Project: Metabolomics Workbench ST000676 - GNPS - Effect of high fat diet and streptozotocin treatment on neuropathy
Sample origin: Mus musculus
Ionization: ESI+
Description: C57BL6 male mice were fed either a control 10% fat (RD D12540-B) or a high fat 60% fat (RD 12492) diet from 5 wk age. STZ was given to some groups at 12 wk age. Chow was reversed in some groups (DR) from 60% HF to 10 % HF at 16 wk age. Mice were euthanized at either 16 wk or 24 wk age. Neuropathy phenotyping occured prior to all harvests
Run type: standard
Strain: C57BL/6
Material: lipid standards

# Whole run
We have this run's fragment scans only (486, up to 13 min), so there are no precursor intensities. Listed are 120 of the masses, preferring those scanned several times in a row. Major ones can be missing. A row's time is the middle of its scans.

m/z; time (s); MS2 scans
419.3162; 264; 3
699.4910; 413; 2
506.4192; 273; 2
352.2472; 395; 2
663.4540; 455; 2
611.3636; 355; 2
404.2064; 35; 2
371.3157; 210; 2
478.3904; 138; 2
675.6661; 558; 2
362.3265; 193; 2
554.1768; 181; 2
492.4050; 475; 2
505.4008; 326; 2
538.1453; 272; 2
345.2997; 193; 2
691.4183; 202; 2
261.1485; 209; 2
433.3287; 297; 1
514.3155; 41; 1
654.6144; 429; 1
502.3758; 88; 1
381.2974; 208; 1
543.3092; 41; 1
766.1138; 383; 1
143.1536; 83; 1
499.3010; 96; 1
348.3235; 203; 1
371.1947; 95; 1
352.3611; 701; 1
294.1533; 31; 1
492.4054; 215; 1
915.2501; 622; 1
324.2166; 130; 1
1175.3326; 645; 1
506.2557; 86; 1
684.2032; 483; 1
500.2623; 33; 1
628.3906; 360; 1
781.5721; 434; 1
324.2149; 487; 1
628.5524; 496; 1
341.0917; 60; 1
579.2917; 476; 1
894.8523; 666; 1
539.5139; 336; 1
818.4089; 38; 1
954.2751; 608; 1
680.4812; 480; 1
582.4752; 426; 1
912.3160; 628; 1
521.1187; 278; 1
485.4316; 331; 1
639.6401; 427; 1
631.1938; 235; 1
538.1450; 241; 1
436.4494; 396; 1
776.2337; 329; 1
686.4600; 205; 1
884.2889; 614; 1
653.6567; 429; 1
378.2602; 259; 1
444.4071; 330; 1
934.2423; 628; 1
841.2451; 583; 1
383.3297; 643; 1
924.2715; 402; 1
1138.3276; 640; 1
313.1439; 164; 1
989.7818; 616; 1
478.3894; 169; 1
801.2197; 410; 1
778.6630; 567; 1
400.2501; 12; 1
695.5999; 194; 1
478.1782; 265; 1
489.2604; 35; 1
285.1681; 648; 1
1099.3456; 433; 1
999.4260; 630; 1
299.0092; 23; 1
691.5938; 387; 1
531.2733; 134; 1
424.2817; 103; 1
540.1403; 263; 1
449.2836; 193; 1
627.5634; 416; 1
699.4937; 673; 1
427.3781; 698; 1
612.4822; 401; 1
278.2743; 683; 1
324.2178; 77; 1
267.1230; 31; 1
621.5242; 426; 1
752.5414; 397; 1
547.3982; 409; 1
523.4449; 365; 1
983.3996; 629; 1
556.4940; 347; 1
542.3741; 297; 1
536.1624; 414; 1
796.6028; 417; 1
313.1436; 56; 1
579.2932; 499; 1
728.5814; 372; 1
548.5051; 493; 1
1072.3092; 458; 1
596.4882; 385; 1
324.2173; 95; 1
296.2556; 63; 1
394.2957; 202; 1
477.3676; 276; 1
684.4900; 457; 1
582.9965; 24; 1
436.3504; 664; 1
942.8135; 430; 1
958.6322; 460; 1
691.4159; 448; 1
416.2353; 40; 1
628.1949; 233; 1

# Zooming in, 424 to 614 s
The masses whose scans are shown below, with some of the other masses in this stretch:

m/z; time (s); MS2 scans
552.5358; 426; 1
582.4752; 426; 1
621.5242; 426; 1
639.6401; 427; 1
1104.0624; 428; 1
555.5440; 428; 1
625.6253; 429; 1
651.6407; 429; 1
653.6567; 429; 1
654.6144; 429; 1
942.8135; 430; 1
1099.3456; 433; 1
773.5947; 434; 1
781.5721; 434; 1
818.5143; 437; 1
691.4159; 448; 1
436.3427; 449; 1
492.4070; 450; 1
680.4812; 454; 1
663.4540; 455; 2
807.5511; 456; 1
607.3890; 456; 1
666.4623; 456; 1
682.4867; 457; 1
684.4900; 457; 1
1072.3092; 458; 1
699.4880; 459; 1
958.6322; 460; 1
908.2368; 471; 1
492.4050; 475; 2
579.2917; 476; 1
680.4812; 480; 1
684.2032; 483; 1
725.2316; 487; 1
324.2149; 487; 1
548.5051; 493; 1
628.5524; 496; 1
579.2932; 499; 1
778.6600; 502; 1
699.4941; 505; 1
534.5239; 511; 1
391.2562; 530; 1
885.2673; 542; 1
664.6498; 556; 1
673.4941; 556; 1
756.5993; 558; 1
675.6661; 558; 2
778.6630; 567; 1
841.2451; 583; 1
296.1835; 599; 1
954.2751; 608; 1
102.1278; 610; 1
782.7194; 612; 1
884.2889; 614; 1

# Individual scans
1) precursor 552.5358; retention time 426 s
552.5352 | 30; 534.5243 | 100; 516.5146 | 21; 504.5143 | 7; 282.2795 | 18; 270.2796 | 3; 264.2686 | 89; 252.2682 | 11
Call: Cer 18:1;O2/17:0, C35H69NO3, [M+H]+; ceramide by its class-specific fragments.
Peak formulas, by exact mass: m/z 252.2682 C17H34N+ | m/z 264.2686 C18H34N+ | m/z 282.2795 C18H36NO+ | m/z 504.5143 C34H66NO+ (CH4O2 lost) | m/z 516.5146 C35H66NO+ (2 H2O lost) | m/z 534.5243 C35H68NO2+ (H2O lost) | m/z 552.5352 C35H70NO3+ (precursor)

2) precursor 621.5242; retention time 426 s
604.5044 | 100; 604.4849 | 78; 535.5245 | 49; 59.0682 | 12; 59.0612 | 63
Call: Neutral losses: C3H2O3 to 535.5245. Small ions: 59.0612 C2H7N2+.

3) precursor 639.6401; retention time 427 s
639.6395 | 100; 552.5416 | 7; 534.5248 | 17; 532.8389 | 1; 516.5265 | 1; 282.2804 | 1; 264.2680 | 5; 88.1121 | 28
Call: Small ions: 88.1121 C5H14N+. Ranked ion formulas (unconfirmed): C40H83N2O3+ 0.26.

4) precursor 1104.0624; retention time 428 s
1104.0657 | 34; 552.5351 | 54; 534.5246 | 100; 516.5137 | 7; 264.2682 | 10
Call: Comes out with scan 1, and the two masses fit one molecule, C35H69NO3, as [M+H]+ there and [2M+H]+ here. That would make the ion C70H139N2O6+.

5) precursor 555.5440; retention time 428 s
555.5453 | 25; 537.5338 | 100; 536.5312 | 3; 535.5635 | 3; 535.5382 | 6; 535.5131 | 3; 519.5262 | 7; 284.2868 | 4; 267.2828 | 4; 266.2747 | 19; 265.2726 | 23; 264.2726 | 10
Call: Neutral losses: H2O to 537.5338. Ranked ion formulas (unconfirmed): C34H71N2O3+ 0.86. The first would be C34H70N2O3 as [M+H]+. Under C34H71N2O3+: peaks explained: 537.5338 C34H69N2O2+, 519.5262 C34H67N2O+.

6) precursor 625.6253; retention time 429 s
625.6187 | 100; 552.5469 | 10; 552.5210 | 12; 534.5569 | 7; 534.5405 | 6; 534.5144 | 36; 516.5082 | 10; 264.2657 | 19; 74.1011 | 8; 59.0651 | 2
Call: Neutral losses: C3H9NO2 to 534.5569. Ranked ion formulas (unconfirmed): C39H81N2O3+ 0.15.

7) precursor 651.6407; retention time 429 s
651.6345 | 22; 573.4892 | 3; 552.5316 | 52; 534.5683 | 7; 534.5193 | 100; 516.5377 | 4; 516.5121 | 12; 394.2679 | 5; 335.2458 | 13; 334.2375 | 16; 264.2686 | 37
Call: Probably Cer 41:2;O2, C41H79NO3, as [M+NH4]+. A better scan would help confirm this. (p = 0.84).
Peak formulas, by exact mass: m/z 264.2686 C18H34N+ | m/z 534.5193 C35H68NO2+ | m/z 552.5316 C35H70NO3+ (C6H13N lost) | m/z 651.6345 C41H83N2O3+ (precursor)

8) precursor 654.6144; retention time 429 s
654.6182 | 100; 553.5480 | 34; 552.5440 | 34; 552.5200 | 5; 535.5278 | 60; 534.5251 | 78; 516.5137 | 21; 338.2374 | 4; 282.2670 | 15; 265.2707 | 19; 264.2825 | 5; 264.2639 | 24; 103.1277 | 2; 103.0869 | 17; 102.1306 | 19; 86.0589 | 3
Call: Likely inorganic or metal-containing ion. A better scan would help confirm this. (p = 0.69)

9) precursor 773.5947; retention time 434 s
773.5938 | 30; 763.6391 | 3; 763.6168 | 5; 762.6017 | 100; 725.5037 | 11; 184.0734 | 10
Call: Best ion formula, uncertain: C45H82NaO8+. This ion alone may not settle the call. Much of the strong signal is not assigned to this ion.

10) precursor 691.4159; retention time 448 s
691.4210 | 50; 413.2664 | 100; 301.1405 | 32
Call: Best ion formula, uncertain: C40H60NaO8+. A better scan would help confirm this. (p = 0.80)

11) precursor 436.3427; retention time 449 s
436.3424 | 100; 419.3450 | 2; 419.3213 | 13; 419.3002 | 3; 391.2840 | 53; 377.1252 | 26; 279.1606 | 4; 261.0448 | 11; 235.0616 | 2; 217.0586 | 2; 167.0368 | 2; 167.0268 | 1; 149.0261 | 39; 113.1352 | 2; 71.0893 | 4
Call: Best ion formula, uncertain: C26H46NO4+. A better scan would help confirm this.

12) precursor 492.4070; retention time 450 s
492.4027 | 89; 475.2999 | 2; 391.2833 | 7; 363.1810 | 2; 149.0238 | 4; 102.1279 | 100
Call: Best ion formula, uncertain: C30H54NO4+. (p = 0.81).
Peak formulas, by exact mass: m/z 149.0238 C8H5O3+ | m/z 391.2833 C24H39O4+ | m/z 492.4027 C30H54NO4+ (precursor)

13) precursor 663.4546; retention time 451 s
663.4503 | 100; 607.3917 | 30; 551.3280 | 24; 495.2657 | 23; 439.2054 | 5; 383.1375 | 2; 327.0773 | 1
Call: Level 2: Tris(2,4-di-tert-butylphenyl)phosphate | C42H63O4P | [M+H]+ | C(C)(C)(C)c1ccc(OP(=O)(Oc2ccc(C(C)(C)C)cc2C(C)(C)C)Oc2ccc(C(C)(C)C)cc2C(C)(C)C)c(C(C)(C)C)c1. (Organic phosphoric acids and derivatives).
Peak formulas, by exact mass: m/z 383.1375 C22H24O4P+ | m/z 439.2054 C26H32O4P+ | m/z 495.2657 C30H40O4P+ | m/z 551.3280 C34H48O4P+ | m/z 607.3917 C38H56O4P+ (C4H8 lost) | m/z 663.4503 C42H64O4P+ (precursor)

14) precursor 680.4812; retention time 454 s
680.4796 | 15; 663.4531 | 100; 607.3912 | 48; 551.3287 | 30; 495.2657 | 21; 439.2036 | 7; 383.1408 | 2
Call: Elutes with scan 13, and the two masses fit one molecule, C42H63O4P, as [M+H]+ there and [M+NH4]+ here. [M+NH4]+ of C42H63O4P; probably Tris(2,4-di-tert-butylphenyl)phosphate, CC(C)(C)c1ccc(OP(=O)(Oc2ccc(C(C)(C)C)cc2C(C)(C)C)Oc2ccc(C(C)(C)C)cc2C(C)(C)C)c(C(C)(C)C)c1 or a near isomer. (p = 0.75). Likely class: Organic phosphoric acids and derivatives.
Candidates for C42H63O4P [M+NH4]+, with the chance of each: Tris(2,4-di-tert-butylphenyl)phosphate, CC(C)(C)c1ccc(OP(=O)(Oc2ccc(C(C)(C)C)cc2C(C)(C)C)Oc2ccc(C(C)(C)C)cc2C(C)(C)C)c(C(C)(C)C)c1: 0.39 | other: 0.61
Peak formulas, by exact mass: m/z 439.2036 C26H32O4P+ | m/z 495.2657 C30H40O4P+ | m/z 551.3287 C34H48O4P+ | m/z 607.3912 C38H56O4P+ (C4H11N lost) | m/z 663.4531 C42H64O4P+ (NH3 lost) | m/z 680.4796 C42H67NO4P+ (precursor)

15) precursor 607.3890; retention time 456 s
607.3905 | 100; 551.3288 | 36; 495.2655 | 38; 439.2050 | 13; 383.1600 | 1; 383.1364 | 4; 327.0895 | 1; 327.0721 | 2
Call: Likely formula C38H55O4P ([M+H]+, ion C38H56O4P+). (p = 0.86).
Candidates for C38H55O4P [M+H]+, with the chance of each: CC(C)(C)c1ccc(OP(=O)(Oc2ccc(C(C)(C)C)cc2C(C)(C)C)Oc2ccc(C(C)(C)C)cc2C(C)(C)C)cc1 (in silico): 0.16 | (2-tert-butylphenyl) bis(2,4-ditert-butylphenyl) phosphate, CC(C)(C)c1ccc(OP(=O)(Oc2ccccc2C(C)(C)C)Oc2ccc(C(C)(C)C)cc2C(C)(C)C)c(C(C)(C)C)c1: 0.04 | other: 0.80
Peak formulas, by exact mass: m/z 383.1364 C22H24O4P+ | m/z 439.2050 C26H32O4P+ | m/z 495.2655 C30H40O4P+ | m/z 551.3288 C34H48O4P+ (C4H8 lost) | m/z 607.3905 C38H56O4P+ (precursor)

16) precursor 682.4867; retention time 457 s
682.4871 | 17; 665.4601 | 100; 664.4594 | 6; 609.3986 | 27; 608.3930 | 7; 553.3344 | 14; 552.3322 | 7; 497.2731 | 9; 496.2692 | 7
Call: Best ion formula, uncertain: C42H67NO4P+. The selected precursor is its M+2 isotope peak. (p = 0.75)

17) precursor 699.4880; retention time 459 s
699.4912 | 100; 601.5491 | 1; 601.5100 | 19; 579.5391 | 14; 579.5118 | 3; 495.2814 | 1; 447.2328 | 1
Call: Likely formula C37H73O8P ([M+Na]+, ion C37H73NaO8P+). (p = 0.82). Likely class: Glycerophospholipids. A better scan would help confirm this.
Peak formulas, by exact mass: m/z 579.5118 C33H72O5P+ | m/z 601.5100 C37H70NaO4+ (H3PO4 lost) | m/z 699.4912 C37H73NaO8P+ (precursor)

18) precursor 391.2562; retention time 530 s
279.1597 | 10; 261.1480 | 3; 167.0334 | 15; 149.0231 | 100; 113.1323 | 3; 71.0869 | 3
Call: Ranked ion formulas (unconfirmed): C22H35N2O4+ 0.11.

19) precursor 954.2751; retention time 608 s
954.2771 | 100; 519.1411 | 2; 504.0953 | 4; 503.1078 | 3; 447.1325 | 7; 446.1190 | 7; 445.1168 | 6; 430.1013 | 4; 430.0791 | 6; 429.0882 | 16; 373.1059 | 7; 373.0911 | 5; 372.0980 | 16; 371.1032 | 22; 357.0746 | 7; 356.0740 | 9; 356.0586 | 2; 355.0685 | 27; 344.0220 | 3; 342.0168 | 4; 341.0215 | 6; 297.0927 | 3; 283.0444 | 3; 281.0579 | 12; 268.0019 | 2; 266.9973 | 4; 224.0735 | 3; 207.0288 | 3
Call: Likely siloxane background ion. (p = 0.95)

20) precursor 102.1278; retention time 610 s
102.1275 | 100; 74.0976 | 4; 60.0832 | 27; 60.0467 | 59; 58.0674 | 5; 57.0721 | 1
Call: Best ion formula, uncertain: C6H16N+.

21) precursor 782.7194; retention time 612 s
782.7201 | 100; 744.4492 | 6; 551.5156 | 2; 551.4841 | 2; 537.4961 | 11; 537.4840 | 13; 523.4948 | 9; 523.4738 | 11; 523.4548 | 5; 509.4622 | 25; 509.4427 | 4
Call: Ion formula C48H96NO6+; adduct and structure open.

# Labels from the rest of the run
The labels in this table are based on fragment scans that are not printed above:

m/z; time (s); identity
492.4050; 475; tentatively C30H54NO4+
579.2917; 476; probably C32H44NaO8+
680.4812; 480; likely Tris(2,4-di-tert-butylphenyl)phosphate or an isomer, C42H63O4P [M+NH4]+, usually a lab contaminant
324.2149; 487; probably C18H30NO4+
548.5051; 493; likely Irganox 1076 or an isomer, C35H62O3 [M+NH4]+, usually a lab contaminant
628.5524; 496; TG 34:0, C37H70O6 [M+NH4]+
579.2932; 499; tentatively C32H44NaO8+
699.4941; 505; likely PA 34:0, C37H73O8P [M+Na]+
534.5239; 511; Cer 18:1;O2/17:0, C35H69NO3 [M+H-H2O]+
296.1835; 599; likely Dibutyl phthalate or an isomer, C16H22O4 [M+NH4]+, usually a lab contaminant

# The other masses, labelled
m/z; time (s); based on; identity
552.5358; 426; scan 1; Cer 18:1;O2/17:0, C35H69NO3 [M+H]+
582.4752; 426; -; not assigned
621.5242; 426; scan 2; not assigned
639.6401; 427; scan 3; not assigned
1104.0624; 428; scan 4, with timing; probably [2M+H]+ of the molecule that gives 552.5358 (Cer 18:1;O2/17:0)
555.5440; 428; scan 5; not assigned
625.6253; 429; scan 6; not assigned
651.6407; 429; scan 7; likely Cer 41:2;O2, C41H79NO3 [M+NH4]+
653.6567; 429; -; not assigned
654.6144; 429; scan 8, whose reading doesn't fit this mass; not assigned
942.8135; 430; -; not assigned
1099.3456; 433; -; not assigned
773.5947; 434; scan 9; tentatively C45H82NaO8+ (the spectrum may be mixed)
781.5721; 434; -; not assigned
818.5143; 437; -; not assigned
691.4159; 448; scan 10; tentatively C40H60NaO8+
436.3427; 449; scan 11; tentatively C26H46NO4+
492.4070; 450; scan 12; tentatively C30H54NO4+
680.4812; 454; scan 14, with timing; probably [M+NH4]+ of the molecule that gives 663.4540 (putatively Tris(2,4-di-tert-butylphenyl)phosphate), usually a lab contaminant
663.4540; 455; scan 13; putatively Tris(2,4-di-tert-butylphenyl)phosphate, C42H63O4P [M+H]+, usually a lab contaminant
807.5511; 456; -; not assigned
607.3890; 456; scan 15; probably C38H55O4P [M+H]+
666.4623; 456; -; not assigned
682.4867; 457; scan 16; perhaps an isotope peak of C42H67NO4P+
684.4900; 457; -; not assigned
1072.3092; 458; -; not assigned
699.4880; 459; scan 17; probably C37H73O8P [M+Na]+
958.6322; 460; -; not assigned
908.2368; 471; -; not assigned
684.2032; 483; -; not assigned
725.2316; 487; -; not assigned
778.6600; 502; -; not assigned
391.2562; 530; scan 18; not assigned
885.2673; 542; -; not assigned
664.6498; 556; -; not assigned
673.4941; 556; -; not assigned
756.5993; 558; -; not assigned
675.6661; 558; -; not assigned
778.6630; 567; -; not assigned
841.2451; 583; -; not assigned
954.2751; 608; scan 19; probably a siloxane background ion
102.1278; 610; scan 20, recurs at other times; tentatively C6H16N+ (perhaps background, or a peak's tail)
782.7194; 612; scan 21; probably C48H96NO6+
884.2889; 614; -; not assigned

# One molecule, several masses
- At 426 s, 2 masses probably come from one molecule, Cer 18:1;O2/17:0 (C35H69NO3): 552.5358 [M+H]+ and 1104.0624 [2M+H]+.
- At 455 s, 2 masses probably come from one molecule, putatively Tris(2,4-di-tert-butylphenyl)phosphate (C42H63O4P), usually a lab contaminant: 663.4540 [M+H]+ and 680.4812 [M+NH4]+.